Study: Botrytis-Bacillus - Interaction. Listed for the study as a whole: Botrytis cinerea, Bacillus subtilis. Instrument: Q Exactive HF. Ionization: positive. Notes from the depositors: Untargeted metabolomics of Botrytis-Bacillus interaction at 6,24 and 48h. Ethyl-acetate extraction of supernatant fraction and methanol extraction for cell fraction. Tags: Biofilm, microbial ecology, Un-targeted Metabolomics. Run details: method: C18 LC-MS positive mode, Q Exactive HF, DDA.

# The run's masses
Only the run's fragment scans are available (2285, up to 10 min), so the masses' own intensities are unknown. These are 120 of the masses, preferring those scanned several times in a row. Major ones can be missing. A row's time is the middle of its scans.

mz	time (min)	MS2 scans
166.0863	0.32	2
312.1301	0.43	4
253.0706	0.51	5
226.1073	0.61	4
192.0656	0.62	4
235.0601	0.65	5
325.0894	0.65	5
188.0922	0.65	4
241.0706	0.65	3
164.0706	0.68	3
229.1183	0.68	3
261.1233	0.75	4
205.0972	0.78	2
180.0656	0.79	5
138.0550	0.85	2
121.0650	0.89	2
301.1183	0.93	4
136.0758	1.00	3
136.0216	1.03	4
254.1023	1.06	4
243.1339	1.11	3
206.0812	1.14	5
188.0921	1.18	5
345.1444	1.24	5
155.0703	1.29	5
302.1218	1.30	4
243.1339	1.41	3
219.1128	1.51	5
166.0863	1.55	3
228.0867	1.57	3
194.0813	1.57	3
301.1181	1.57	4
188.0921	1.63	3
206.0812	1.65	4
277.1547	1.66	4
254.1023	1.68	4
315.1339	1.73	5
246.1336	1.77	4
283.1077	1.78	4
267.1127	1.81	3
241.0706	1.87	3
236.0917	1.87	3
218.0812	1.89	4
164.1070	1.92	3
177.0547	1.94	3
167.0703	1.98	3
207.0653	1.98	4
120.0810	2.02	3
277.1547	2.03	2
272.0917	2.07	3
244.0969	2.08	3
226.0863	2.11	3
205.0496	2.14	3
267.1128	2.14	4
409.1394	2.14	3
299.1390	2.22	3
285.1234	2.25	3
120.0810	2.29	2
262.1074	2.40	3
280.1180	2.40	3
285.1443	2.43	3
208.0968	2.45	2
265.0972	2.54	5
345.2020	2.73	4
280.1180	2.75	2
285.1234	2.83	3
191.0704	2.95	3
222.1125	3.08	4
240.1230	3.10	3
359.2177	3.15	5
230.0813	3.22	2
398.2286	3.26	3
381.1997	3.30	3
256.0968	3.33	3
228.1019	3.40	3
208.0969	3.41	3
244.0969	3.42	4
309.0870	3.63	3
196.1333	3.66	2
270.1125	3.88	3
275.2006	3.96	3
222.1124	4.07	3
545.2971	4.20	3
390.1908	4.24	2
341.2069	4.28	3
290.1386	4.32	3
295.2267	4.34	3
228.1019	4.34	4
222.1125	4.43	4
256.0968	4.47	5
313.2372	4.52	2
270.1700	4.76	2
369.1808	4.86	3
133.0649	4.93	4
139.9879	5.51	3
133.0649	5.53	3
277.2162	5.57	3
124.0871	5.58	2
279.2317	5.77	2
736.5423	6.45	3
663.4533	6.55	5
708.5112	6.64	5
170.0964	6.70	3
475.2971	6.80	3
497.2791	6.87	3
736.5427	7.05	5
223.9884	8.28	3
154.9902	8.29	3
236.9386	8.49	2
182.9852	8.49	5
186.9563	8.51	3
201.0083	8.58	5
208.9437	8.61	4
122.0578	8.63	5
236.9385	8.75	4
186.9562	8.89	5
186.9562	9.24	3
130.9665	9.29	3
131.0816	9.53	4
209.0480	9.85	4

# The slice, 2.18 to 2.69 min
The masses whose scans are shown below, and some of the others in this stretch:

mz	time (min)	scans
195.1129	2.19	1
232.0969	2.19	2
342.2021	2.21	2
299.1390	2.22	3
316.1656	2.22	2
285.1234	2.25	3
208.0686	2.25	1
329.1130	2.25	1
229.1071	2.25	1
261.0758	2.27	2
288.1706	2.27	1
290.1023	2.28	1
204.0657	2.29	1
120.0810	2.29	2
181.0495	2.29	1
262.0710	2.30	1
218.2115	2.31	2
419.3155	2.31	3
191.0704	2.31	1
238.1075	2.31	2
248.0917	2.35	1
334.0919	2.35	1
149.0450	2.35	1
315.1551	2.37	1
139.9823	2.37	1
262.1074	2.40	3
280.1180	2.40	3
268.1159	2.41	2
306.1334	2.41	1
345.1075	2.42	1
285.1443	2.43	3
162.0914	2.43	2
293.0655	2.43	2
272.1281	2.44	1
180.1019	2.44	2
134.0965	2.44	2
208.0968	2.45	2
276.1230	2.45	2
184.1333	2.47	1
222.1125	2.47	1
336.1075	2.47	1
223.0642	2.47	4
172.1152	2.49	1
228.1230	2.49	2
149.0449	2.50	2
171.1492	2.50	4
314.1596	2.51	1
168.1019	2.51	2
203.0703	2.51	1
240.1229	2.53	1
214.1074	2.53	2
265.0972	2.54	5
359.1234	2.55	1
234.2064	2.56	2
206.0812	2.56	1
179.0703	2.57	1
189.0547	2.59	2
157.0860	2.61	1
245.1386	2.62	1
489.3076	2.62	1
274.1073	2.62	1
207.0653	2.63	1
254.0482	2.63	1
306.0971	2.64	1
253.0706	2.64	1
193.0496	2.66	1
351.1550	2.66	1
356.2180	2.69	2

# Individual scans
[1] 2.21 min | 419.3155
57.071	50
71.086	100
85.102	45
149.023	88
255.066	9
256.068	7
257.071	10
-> Ion C26H43O4+, likely [M+H]+ of C26H42O4; structure open. (p = 0.97)

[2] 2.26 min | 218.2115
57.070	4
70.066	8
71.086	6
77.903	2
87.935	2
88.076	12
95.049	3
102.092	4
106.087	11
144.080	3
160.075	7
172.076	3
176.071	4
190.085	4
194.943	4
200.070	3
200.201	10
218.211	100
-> Precursor loses H2O to 200.201. Tentatively 2-[2-hydroxyethyl(octyl)amino]ethanol, CCCCCCCCN(CCO)CCO (C12H27NO2, [M+H]+). (p = 0.55).
Chance of each structure: 2-[2-hydroxyethyl(octyl)amino]ethanol, CCCCCCCCN(CCO)CCO as [M+H]+ (55%); Dodecanoic acid, CCCCCCCCCCCC(=O)O as [M+NH4]+ (7%); none of these (38%)

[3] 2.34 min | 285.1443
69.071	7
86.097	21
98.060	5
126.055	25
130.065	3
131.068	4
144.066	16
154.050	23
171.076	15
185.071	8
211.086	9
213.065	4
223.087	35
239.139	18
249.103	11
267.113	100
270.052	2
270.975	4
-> Precursor loses CH2O2 to 239.139. Best ion formula, uncertain: C13H21N2O5+.

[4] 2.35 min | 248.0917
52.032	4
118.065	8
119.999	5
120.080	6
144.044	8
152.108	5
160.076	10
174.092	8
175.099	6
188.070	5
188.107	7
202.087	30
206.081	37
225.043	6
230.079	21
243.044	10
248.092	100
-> Ion formula C13H14NO4+; adduct and structure open. (p = 1.00)

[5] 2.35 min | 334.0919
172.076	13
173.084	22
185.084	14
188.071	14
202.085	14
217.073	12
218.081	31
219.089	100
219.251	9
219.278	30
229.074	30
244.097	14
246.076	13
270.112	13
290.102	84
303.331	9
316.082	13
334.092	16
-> Ion formula C16H16NO7+; adduct and structure open. This ion alone may not settle the call. (p = 0.94)

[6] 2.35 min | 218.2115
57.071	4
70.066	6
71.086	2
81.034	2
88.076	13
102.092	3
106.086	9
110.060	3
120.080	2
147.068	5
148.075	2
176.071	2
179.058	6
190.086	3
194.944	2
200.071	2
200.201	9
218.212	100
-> Ion formula C12H28NO2+; adduct and structure open. (p = 1.00)

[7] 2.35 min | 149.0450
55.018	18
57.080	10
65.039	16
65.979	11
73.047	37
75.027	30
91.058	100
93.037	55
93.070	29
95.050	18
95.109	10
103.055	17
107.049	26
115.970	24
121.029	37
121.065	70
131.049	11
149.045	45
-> Small ions: 95.050 C6H7O+, 55.018 C3H3O+.

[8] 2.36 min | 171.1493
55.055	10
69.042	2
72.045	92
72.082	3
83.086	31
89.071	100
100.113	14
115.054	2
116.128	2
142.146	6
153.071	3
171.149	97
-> Ion C9H19N2O+, likely [M+H]+ of C9H18N2O; structure open. (p = 0.89).
Chance of each structure for C9H18N2O [M+H]+: 3-Cyclohexyl-1,1-dimethylurea, CN(C)C(=O)NC1CCCCC1 (28%); none of these (72%)

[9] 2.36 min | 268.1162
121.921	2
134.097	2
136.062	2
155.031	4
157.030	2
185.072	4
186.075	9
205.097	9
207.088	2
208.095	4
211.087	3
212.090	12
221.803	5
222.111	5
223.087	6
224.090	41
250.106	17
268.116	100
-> Precursor loses H2O to 250.106, CH2O2 to 222.111, C2H4O2 to 208.095. Ion formula C16H15N2O2+; adduct and structure open. The selected precursor is its M+1 isotope peak.

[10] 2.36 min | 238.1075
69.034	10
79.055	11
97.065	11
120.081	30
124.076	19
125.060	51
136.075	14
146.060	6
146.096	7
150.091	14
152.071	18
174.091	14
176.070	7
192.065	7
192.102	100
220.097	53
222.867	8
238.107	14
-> Ion formula C12H16NO4+; adduct and structure open. (p = 1.00)

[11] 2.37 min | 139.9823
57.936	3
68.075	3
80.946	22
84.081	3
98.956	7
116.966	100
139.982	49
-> Reads as inorganic or metal-containing ion. (p = 0.80)

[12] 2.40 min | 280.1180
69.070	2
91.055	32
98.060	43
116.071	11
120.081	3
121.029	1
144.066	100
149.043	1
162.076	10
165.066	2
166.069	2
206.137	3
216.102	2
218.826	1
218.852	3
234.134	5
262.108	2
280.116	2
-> Ion C14H18NO5+, likely [M+H]+ of C14H17NO5; structure open. (p = 0.96).
Chance of each structure for C14H17NO5 [M+H]+: 2-[(2-phenylacetyl)amino]hexanedioic acid, O=C(O)CCCC(NC(=O)Cc1ccccc1)C(=O)O (16%); 5-[[(1S)-1-carboxy-2-phenylethyl]amino]-5-oxopentanoic acid, O=C(O)CCCC(=O)NC(Cc1ccccc1)C(=O)O (3%); none of these (81%)

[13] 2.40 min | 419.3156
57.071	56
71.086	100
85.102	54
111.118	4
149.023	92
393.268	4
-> Ion C26H43O4+, likely [M+H]+ of C26H42O4; structure open. (p = 0.98) Class: Benzene and substituted derivatives.

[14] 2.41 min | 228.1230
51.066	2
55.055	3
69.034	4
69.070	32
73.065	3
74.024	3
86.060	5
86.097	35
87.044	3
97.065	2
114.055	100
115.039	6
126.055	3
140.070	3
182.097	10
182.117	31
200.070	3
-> Ion formula C11H18NO4+; adduct and structure open. (p = 1.00).
Chance of each structure: CCC(C)C(C(=O)O)N1C(=O)CC(C)C1=O as [M+H]+ (6%); CCC(C)C(NC(=O)C(C)CC(=O)O)C(=O)O as [M+H-H2O]+ (in silico) (4%); none of these (90%)

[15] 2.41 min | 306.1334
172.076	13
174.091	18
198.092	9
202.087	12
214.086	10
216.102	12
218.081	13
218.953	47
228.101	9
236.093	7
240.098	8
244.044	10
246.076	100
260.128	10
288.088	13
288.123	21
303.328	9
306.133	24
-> Precursor loses H2O to 288.123, CH2O2 to 260.128, C5H8O4 to 174.091. Ion C16H20NO5+, likely [M+H]+ of C16H19NO5; structure open.

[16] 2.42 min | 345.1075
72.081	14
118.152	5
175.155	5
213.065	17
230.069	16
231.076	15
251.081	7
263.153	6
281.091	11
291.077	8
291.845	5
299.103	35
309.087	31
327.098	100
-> Precursor loses H2O to 327.098, 2 H2O to 309.087, CH2O2 to 299.103, C5H8O4 to 213.065. Best ion formula, uncertain: C17H17N2O6+. (p = 0.73)

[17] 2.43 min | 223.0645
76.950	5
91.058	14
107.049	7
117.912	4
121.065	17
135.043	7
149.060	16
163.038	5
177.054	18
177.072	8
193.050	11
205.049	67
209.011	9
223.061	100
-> Small ions: 121.065 C8H9O+, 107.049 C7H7O+.

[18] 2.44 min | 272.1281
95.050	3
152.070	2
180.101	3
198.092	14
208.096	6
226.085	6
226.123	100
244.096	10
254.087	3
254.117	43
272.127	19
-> Ion C16H18NO3+, likely [M+H]+ of C16H17NO3; structure open. (p = 0.97).
Chance of each structure for C16H17NO3 [M+H]+: 2-[1-ethyl-6-(4-methylphenyl)-2-oxo-3-pyridinyl]acetic acid, CCn1c(-c2ccc(C)cc2)ccc(CC(=O)O)c1=O (9%); O=C(O)C1(c2ccc3[nH]c4c(c3c2)COCC4)CCC1 (3%); none of these (88%)

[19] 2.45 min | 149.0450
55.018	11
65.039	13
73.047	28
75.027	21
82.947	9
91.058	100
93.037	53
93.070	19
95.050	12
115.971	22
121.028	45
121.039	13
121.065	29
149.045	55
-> Small ions: 55.018 C3H3O+.

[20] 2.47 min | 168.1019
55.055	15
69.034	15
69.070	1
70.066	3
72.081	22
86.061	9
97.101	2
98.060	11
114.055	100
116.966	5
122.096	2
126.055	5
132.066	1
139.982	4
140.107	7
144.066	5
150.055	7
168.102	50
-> Ion formula C9H14NO2+; adduct and structure open. (p = 0.99).
Chance of each structure for C9H15NO3 [M+H-H2O]+: 1-(2-hydroxybutyl)-3-methylpyrrolidine-2,5-dione, CCC(O)CN1C(=O)CC(C)C1=O (13%); CC1CC(=O)N(C(C)(C)CO)C1=O (3%); none of these (84%)

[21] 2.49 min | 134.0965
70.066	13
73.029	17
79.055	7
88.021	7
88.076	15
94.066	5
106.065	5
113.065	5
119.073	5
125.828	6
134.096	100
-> Precursor loses C2H4 to 106.065. Ion formula C9H12N+; adduct and structure open.

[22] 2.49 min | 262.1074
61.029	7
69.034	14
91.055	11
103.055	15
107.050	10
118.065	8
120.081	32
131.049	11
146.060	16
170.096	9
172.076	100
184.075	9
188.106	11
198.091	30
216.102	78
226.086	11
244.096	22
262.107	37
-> Elutes with scan 12, and together they fit one molecule, C14H17NO5, as [M+H]+ there and [M+H-H2O]+ here. So this ion is probably C14H16NO4+.

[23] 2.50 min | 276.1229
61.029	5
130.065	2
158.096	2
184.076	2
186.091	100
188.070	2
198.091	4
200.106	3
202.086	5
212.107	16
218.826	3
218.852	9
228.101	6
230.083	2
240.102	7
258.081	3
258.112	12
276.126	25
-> Ion formula C15H18NO4+; adduct and structure open. (p = 0.99)

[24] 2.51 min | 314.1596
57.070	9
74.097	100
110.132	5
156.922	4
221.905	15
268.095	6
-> Best ion formula, uncertain: C15H24NO6+. (p = 0.51)

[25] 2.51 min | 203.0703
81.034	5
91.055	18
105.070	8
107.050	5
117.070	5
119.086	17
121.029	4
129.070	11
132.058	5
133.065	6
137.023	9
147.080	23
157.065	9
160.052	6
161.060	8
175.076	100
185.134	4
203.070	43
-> Ion formula C12H11O3+; adduct and structure open. (p = 1.00)

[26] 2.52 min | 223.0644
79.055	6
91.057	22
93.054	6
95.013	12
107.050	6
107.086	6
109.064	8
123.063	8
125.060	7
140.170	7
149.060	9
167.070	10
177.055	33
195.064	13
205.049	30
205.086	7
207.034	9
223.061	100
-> Reads as metal adduct ion. A better scan would help confirm this. (p = 0.68)

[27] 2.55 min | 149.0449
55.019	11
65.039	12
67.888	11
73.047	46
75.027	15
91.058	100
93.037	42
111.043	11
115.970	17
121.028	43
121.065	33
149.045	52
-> Unknown.

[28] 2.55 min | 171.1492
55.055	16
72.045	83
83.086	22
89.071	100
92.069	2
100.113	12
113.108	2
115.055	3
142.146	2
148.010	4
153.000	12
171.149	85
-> Ion C9H19N2O+, likely [M+H]+ of C9H18N2O; structure open. (p = 0.89).
Chance of each structure for C9H18N2O [M+H]+: 3-Cyclohexyl-1,1-dimethylurea, CN(C)C(=O)NC1CCCCC1 (28%); none of these (72%)

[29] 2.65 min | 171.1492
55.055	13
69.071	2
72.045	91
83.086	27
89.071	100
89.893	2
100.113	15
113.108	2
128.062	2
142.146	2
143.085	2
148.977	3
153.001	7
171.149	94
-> Ion C9H19N2O+, likely [M+H]+ of C9H18N2O; structure open. (p = 0.89).
Chance of each structure for C9H18N2O [M+H]+: 3-Cyclohexyl-1,1-dimethylurea, CN(C)C(=O)NC1CCCCC1 (28%); none of these (72%)

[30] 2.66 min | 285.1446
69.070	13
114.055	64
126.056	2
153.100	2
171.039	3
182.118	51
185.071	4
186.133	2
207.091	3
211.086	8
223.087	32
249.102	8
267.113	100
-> Small ions: 114.055 C5H8NO2+, 69.070 C5H9+.

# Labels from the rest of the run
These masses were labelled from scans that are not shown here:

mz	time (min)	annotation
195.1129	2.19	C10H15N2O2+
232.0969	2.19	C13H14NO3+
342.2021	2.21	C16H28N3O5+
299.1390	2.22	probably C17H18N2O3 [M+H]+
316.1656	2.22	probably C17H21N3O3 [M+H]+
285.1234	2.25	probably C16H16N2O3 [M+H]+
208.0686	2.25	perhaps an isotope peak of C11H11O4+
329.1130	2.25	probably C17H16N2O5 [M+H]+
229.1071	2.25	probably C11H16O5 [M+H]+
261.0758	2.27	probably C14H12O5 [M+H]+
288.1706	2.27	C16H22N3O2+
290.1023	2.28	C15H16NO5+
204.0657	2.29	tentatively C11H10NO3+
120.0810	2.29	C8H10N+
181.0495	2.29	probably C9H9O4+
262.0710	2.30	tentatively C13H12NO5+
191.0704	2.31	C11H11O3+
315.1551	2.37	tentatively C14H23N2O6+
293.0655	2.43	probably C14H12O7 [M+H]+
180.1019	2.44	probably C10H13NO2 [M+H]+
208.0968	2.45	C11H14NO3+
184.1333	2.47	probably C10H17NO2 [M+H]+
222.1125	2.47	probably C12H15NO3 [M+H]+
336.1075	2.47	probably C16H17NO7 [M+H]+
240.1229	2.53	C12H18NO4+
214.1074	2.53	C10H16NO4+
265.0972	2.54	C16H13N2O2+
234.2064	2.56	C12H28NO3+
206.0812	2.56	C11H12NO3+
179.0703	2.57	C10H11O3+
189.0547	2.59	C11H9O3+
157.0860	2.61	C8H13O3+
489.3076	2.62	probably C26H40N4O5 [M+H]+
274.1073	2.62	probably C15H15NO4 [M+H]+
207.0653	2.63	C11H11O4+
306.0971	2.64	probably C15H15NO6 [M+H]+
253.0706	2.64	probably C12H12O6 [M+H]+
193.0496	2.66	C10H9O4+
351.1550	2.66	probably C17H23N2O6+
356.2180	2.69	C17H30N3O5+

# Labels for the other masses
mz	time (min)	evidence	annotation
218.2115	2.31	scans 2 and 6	tentatively 2-[2-hydroxyethyl(octyl)amino]ethanol, C12H27NO2 [M+H]+, usually a lab contaminant
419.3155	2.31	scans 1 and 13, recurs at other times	probably C26H42O4 [M+H]+ (perhaps background, or a peak's tail)
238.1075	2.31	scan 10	C12H16NO4+
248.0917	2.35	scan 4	C13H14NO4+
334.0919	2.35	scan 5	probably C16H16NO7+
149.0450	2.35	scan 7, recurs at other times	unassigned (perhaps background, or a peak's tail)
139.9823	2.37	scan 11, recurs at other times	probably an inorganic or metal-containing ion (perhaps background, or a peak's tail)
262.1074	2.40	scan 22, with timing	probably [M+H-H2O]+ of the molecule that gives 280.1180 (C14H17NO5)
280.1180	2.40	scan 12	probably C14H17NO5 [M+H]+
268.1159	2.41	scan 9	perhaps an isotope peak of C16H15N2O2+
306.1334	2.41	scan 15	probably C16H19NO5 [M+H]+
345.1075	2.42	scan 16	tentatively C17H17N2O6+
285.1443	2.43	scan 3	tentatively C13H21N2O5+
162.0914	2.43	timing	probably [M+H-H2O]+ of the molecule that gives 180.1019 (C10H13NO2)
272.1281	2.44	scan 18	probably C16H17NO3 [M+H]+
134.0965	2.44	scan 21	probably C9H12N+
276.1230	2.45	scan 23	C15H18NO4+
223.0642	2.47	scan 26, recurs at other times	probably a metal adduct ion (perhaps background, or a peak's tail)
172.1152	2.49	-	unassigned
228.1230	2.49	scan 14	C11H18NO4+
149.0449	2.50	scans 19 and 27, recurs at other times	unassigned (perhaps background, or a peak's tail)
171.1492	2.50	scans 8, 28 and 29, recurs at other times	probably C9H18N2O [M+H]+ (perhaps background, or a peak's tail)
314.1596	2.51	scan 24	tentatively C15H24NO6+
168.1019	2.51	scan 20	C9H14NO2+
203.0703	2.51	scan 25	C12H11O3+
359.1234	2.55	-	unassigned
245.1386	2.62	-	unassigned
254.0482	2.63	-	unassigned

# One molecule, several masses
- At 2.40 min, 2 masses probably come from one molecule, C14H17NO5: 280.1180 [M+H]+ and 262.1074 [M+H-H2O]+.
- At 2.44 min, 2 masses probably come from one molecule, C10H13NO2: 180.1019 [M+H]+ and 162.0914 [M+H-H2O]+.